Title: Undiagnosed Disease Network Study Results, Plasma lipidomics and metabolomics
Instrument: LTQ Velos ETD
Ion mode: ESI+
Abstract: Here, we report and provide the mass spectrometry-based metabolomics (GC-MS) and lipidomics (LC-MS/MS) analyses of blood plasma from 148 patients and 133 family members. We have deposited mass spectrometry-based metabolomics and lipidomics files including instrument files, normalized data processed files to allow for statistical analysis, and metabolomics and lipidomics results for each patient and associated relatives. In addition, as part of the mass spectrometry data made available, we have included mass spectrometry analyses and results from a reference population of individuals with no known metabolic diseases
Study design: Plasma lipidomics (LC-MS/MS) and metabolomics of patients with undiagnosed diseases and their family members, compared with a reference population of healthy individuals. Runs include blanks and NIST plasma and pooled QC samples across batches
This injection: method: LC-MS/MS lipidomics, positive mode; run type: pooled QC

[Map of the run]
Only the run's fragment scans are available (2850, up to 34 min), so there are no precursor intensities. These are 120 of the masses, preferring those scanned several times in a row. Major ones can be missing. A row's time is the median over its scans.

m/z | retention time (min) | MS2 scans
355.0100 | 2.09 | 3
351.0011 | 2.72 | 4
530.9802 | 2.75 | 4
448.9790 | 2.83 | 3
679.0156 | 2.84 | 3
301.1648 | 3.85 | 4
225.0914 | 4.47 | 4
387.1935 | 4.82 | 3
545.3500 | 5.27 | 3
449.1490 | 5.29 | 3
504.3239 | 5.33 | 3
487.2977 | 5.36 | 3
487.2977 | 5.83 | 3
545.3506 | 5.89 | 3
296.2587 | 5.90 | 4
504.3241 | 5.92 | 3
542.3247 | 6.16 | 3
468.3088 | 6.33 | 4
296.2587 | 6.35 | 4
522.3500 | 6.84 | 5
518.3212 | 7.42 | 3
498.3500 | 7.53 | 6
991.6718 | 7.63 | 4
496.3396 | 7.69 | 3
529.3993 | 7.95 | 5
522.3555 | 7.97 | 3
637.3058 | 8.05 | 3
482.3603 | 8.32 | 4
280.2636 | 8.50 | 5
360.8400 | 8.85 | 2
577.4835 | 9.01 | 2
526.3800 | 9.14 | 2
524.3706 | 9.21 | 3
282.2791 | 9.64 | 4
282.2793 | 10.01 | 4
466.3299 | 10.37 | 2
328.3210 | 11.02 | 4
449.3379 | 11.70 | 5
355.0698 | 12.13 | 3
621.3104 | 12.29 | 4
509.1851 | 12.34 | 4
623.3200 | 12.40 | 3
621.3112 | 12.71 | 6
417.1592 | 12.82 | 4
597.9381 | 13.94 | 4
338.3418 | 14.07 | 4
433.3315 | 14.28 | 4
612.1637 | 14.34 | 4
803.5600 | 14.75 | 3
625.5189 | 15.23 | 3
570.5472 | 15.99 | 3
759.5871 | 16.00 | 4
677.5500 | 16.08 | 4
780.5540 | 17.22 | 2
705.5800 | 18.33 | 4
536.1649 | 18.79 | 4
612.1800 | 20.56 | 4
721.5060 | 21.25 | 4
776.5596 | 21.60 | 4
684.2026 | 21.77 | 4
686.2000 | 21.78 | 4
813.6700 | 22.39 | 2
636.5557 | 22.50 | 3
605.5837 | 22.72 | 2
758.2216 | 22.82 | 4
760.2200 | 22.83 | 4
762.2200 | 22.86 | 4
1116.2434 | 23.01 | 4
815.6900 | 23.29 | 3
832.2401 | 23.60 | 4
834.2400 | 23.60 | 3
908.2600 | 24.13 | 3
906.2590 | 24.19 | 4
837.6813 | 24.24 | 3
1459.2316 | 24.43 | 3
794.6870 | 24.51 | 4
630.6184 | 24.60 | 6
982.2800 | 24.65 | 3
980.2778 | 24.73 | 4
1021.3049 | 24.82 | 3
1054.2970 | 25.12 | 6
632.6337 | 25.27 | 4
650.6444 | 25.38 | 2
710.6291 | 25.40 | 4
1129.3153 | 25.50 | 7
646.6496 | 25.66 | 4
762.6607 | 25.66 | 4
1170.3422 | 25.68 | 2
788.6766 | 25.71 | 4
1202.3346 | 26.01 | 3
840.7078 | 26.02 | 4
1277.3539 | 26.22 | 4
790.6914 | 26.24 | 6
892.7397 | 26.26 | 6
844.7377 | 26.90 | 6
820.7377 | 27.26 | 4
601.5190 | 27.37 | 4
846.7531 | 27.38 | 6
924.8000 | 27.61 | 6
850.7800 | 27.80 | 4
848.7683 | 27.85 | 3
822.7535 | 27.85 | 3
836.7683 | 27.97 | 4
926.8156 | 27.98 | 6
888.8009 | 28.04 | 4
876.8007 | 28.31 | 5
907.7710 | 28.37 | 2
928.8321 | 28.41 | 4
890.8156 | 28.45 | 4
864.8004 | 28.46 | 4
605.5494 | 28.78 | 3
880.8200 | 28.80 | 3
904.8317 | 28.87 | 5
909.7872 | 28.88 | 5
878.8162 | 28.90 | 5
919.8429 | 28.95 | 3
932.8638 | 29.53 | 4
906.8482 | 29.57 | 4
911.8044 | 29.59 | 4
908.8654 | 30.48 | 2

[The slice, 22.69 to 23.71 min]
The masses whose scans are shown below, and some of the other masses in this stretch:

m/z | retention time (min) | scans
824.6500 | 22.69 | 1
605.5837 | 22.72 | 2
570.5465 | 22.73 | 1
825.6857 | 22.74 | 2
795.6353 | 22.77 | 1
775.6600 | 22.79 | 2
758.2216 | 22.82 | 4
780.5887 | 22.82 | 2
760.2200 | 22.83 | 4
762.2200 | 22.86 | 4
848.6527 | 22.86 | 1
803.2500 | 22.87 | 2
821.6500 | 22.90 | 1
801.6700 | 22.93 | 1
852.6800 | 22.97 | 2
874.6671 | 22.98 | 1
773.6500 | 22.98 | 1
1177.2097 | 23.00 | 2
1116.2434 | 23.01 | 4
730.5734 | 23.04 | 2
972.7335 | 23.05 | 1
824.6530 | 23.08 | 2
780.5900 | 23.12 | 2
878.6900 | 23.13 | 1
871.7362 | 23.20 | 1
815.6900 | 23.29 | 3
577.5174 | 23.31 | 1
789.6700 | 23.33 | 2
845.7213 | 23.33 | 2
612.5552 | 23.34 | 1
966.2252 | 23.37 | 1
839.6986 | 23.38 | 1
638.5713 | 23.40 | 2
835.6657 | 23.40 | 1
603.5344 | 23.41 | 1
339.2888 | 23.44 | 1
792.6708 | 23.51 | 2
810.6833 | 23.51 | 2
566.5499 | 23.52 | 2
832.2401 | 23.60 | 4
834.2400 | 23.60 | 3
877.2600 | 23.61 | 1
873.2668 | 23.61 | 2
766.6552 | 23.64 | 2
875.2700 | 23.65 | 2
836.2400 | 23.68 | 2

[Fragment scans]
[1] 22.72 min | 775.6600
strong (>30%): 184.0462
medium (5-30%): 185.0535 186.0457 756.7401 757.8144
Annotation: Ion formula probably C44H90N2O6P+. The selected precursor is its M+2 isotope peak.

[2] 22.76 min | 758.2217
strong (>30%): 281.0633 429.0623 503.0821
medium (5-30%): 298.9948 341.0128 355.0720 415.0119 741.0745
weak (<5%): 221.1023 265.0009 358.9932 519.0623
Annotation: Likely siloxane background ion. A better scan would help confirm this.

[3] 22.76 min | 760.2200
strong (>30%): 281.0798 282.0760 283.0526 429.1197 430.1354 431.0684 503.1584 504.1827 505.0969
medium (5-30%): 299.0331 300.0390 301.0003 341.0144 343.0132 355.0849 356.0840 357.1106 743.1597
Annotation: Likely siloxane background ion. A better scan would help confirm this.

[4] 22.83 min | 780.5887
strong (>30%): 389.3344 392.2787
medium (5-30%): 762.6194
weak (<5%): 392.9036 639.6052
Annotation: Ion formula probably C45H83NO7P+.
Peak formulas, by exact mass: 392.2787 C23H38NO4+

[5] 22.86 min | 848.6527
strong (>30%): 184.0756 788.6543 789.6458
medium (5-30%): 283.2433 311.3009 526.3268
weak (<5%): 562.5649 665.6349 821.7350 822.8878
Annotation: Probably PC O-42:6, C50H90NO7P, as [M+H]+.

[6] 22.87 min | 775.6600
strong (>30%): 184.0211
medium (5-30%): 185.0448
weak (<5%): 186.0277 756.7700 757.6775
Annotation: Ion formula probably C44H90N2O6P+. The selected precursor is its M+2 isotope peak.

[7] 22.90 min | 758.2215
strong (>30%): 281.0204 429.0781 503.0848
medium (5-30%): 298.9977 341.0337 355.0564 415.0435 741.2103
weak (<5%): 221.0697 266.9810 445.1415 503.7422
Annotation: Likely siloxane background ion. A better scan would help confirm this.

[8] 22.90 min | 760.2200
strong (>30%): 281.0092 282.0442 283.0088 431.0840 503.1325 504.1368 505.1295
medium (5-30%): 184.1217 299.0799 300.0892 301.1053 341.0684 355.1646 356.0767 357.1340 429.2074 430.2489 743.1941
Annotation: Likely siloxane background ion. A better scan would help confirm this.

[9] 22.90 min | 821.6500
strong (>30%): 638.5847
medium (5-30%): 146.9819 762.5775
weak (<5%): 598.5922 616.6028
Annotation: C46H91N2NaO6P+; most likely C46H91N2O6P as [M+Na]+. No structure assigned. Likely class: Sphingolipids.
Peak formulas, by exact mass: 762.5775 C43H82NNaO6P+; 146.9819 C2H5NaO4P+

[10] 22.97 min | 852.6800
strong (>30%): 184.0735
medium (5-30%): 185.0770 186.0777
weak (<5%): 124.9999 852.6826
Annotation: [M+H]+ of PC O-42:4, C50H94NO7P (rule-based lipid annotation). Sum composition; the individual chains are not resolved.
Peak formulas, by exact mass: 852.6826 precursor; 184.0735 C5H15NO4P+; 124.9999 C2H6O4P+

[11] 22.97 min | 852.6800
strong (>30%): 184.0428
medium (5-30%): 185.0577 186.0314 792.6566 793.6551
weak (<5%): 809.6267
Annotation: Ion formula probably C50H95NO7P+. A better scan would help confirm this.
Peak formulas, by exact mass: 186.0314 C7H9NO3P+; 185.0577 C5H14O5P+

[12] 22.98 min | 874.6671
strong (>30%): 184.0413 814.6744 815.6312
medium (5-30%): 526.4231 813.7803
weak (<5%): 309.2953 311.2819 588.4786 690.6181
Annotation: Ion formula probably C52H93NO7P+. A better scan would help confirm this.

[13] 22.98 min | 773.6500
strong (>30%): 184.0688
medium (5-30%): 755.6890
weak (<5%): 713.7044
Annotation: Ion formula probably C44H90N2O6P+.

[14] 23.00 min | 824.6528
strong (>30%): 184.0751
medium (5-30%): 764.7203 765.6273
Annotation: C48H91NO7P+; most likely C48H90NO7P as [M+H]+. No structure assigned. Likely class: Glycerophospholipids.
Peak formulas, by exact mass: 184.0751 C12H10NO+

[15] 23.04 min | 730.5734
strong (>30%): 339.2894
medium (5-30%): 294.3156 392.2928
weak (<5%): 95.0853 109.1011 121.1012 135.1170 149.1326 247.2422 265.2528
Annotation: Composition C41H81NO7P+; not identified further. Likely class: Glycerophospholipids.
Peak formulas, by exact mass: 392.2928 C20H43NO4P+; 339.2894 C21H39O3+; 294.3156 C20H40N+

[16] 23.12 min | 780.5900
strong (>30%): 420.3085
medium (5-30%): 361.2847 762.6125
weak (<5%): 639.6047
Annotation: Ion formula probably C45H83NO7P+. A better scan would help confirm this.

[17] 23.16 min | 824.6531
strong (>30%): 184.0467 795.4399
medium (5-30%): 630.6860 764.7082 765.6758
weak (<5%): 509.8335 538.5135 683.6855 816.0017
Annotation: Ion formula probably C48H91NO7P+. A better scan would help confirm this.

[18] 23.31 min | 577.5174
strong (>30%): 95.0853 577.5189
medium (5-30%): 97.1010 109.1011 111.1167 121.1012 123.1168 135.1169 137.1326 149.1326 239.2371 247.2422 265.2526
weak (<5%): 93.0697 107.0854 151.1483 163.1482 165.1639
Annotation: Composition C37H69O4+; not identified further. Likely class: Glycerolipids.
Peak formulas, by exact mass: 577.5189 precursor; 265.2526 C18H33O+; 247.2422 C18H31+; 239.2371 C16H31O+; 165.1639 C12H21+; 163.1482 C12H19+; 151.1483 C11H19+; 149.1326 C11H17+; 137.1326 C10H17+; 135.1169 C10H15+; 123.1168 C9H15+; 121.1012 C9H13+; 111.1167 C8H15+; 109.1011 C8H13+; 107.0854 C8H11+; 97.1010 C7H13+; 95.0853 C7H11+; 93.0697 C7H9+

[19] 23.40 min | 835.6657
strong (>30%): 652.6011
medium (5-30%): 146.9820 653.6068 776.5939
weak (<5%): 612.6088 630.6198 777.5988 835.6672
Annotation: [M+Na]+ of SM 42:2;O2, C47H93N2O6P.
Peak formulas, by exact mass: 835.6672 precursor; 776.5939 C44H84NNaO6P+; 146.9820 C2H5NaO4P+

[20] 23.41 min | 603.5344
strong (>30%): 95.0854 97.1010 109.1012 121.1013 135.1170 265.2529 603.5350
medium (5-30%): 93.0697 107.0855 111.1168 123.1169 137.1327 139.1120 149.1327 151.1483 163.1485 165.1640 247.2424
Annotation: Composition C39H71O4+; not identified further.
Peak formulas, by exact mass: 603.5350 precursor; 265.2529 C18H33O+; 247.2424 C18H31+; 165.1640 C12H21+; 163.1485 C12H19+; 151.1483 C11H19+; 149.1327 C11H17+; 139.1120 C9H15O+; 137.1327 C10H17+; 135.1170 C10H15+; 123.1169 C9H15+; 121.1013 C9H13+; 111.1168 C8H15+; 109.1012 C8H13+; 107.0855 C8H11+; 97.1010 C7H13+; 95.0854 C7H11+; 93.0697 C7H9+

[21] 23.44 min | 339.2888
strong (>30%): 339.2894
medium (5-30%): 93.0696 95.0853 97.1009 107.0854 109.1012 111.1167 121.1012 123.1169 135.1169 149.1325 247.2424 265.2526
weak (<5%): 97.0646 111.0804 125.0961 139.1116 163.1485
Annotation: Composition C21H39O3+; not identified further.
Peak formulas, by exact mass: 339.2894 precursor; 265.2526 C18H33O+; 247.2424 C18H31+; 163.1485 C12H19+; 149.1325 C11H17+; 139.1116 C9H15O+; 135.1169 C10H15+; 125.0961 C8H13O+; 123.1169 C9H15+; 121.1012 C9H13+; 111.1167 C8H15+; 111.0804 C7H11O+; 109.1012 C8H13+; 107.0854 C8H11+; 97.1009 C7H13+; 97.0646 C6H9O+; 95.0853 C7H11+; 93.0696 C7H9+

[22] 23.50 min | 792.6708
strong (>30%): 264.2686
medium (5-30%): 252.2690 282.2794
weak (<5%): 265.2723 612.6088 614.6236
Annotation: Probably HexCer 42:2;O2, C48H91NO8, as [M+H-H2O]+.
Peak formulas, by exact mass: 614.6236 C42H80NO+; 282.2794 C18H36NO+; 264.2686 C18H34N+; 252.2690 C17H34N+

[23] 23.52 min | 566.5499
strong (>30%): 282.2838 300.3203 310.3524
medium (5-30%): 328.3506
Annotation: Ion formula probably C36H72NO3+. A better scan would help confirm this. Some main peaks are unassigned, so the spectrum may be mixed.

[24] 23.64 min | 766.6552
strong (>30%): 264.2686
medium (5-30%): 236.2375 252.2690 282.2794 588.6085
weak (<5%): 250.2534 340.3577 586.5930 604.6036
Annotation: C46H88NO7+; most likely C46H89NO8 as [M+H-H2O]+. No structure assigned.
Peak formulas, by exact mass: 588.6085 C40H78NO+; 282.2794 C18H36NO+; 264.2686 C18H34N+; 252.2690 C17H34N+; 236.2375 C16H30N+

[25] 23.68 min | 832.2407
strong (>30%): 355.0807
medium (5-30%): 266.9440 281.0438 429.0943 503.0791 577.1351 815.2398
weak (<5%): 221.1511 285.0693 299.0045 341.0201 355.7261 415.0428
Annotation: Likely siloxane background ion. A better scan would help confirm this.

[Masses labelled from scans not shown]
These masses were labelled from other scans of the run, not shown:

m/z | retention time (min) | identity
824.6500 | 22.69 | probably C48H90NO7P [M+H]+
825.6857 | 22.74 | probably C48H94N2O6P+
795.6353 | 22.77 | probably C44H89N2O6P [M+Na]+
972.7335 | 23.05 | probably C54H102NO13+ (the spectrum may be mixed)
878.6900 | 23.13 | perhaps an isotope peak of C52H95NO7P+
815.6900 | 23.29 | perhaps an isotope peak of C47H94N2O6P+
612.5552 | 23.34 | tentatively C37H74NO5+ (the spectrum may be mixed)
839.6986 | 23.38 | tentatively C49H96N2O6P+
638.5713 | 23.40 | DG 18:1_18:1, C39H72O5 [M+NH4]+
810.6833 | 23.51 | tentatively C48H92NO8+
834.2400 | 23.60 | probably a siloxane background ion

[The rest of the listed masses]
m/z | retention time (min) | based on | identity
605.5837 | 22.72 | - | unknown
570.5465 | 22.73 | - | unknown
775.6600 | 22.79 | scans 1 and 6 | perhaps an isotope peak of C44H90N2O6P+
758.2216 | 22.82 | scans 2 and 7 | probably a siloxane background ion
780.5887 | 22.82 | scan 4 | tentatively C45H83NO7P+
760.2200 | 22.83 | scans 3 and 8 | probably a siloxane background ion
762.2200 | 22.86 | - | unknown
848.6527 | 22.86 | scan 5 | likely PC O-42:6, C50H90NO7P [M+H]+
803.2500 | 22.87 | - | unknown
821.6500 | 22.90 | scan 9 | probably C46H91N2O6P [M+Na]+
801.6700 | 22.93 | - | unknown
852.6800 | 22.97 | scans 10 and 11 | PC O-42:4, C50H94NO7P [M+H]+
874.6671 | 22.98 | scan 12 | tentatively C52H93NO7P+
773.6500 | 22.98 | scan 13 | tentatively C44H90N2O6P+
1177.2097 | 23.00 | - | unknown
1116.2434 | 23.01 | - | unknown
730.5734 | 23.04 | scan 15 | C41H81NO7P+
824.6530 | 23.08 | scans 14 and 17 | probably C48H90NO7P [M+H]+
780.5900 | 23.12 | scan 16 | tentatively C45H83NO7P+
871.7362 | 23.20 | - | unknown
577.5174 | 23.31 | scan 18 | C37H69O4+
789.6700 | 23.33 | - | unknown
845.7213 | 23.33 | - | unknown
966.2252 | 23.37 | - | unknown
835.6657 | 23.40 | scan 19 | SM 42:2;O2, C47H93N2O6P [M+Na]+
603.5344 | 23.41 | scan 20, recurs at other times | C39H71O4+ (perhaps background, or a peak's tail)
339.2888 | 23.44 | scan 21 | C21H39O3+
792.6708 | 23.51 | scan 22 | likely HexCer 42:2;O2, C48H91NO8 [M+H-H2O]+
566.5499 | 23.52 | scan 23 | tentatively C36H72NO3+ (the spectrum may be mixed)
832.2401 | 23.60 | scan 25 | probably a siloxane background ion
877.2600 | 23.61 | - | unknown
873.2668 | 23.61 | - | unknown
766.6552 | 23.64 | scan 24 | probably C46H89NO8 [M+H-H2O]+
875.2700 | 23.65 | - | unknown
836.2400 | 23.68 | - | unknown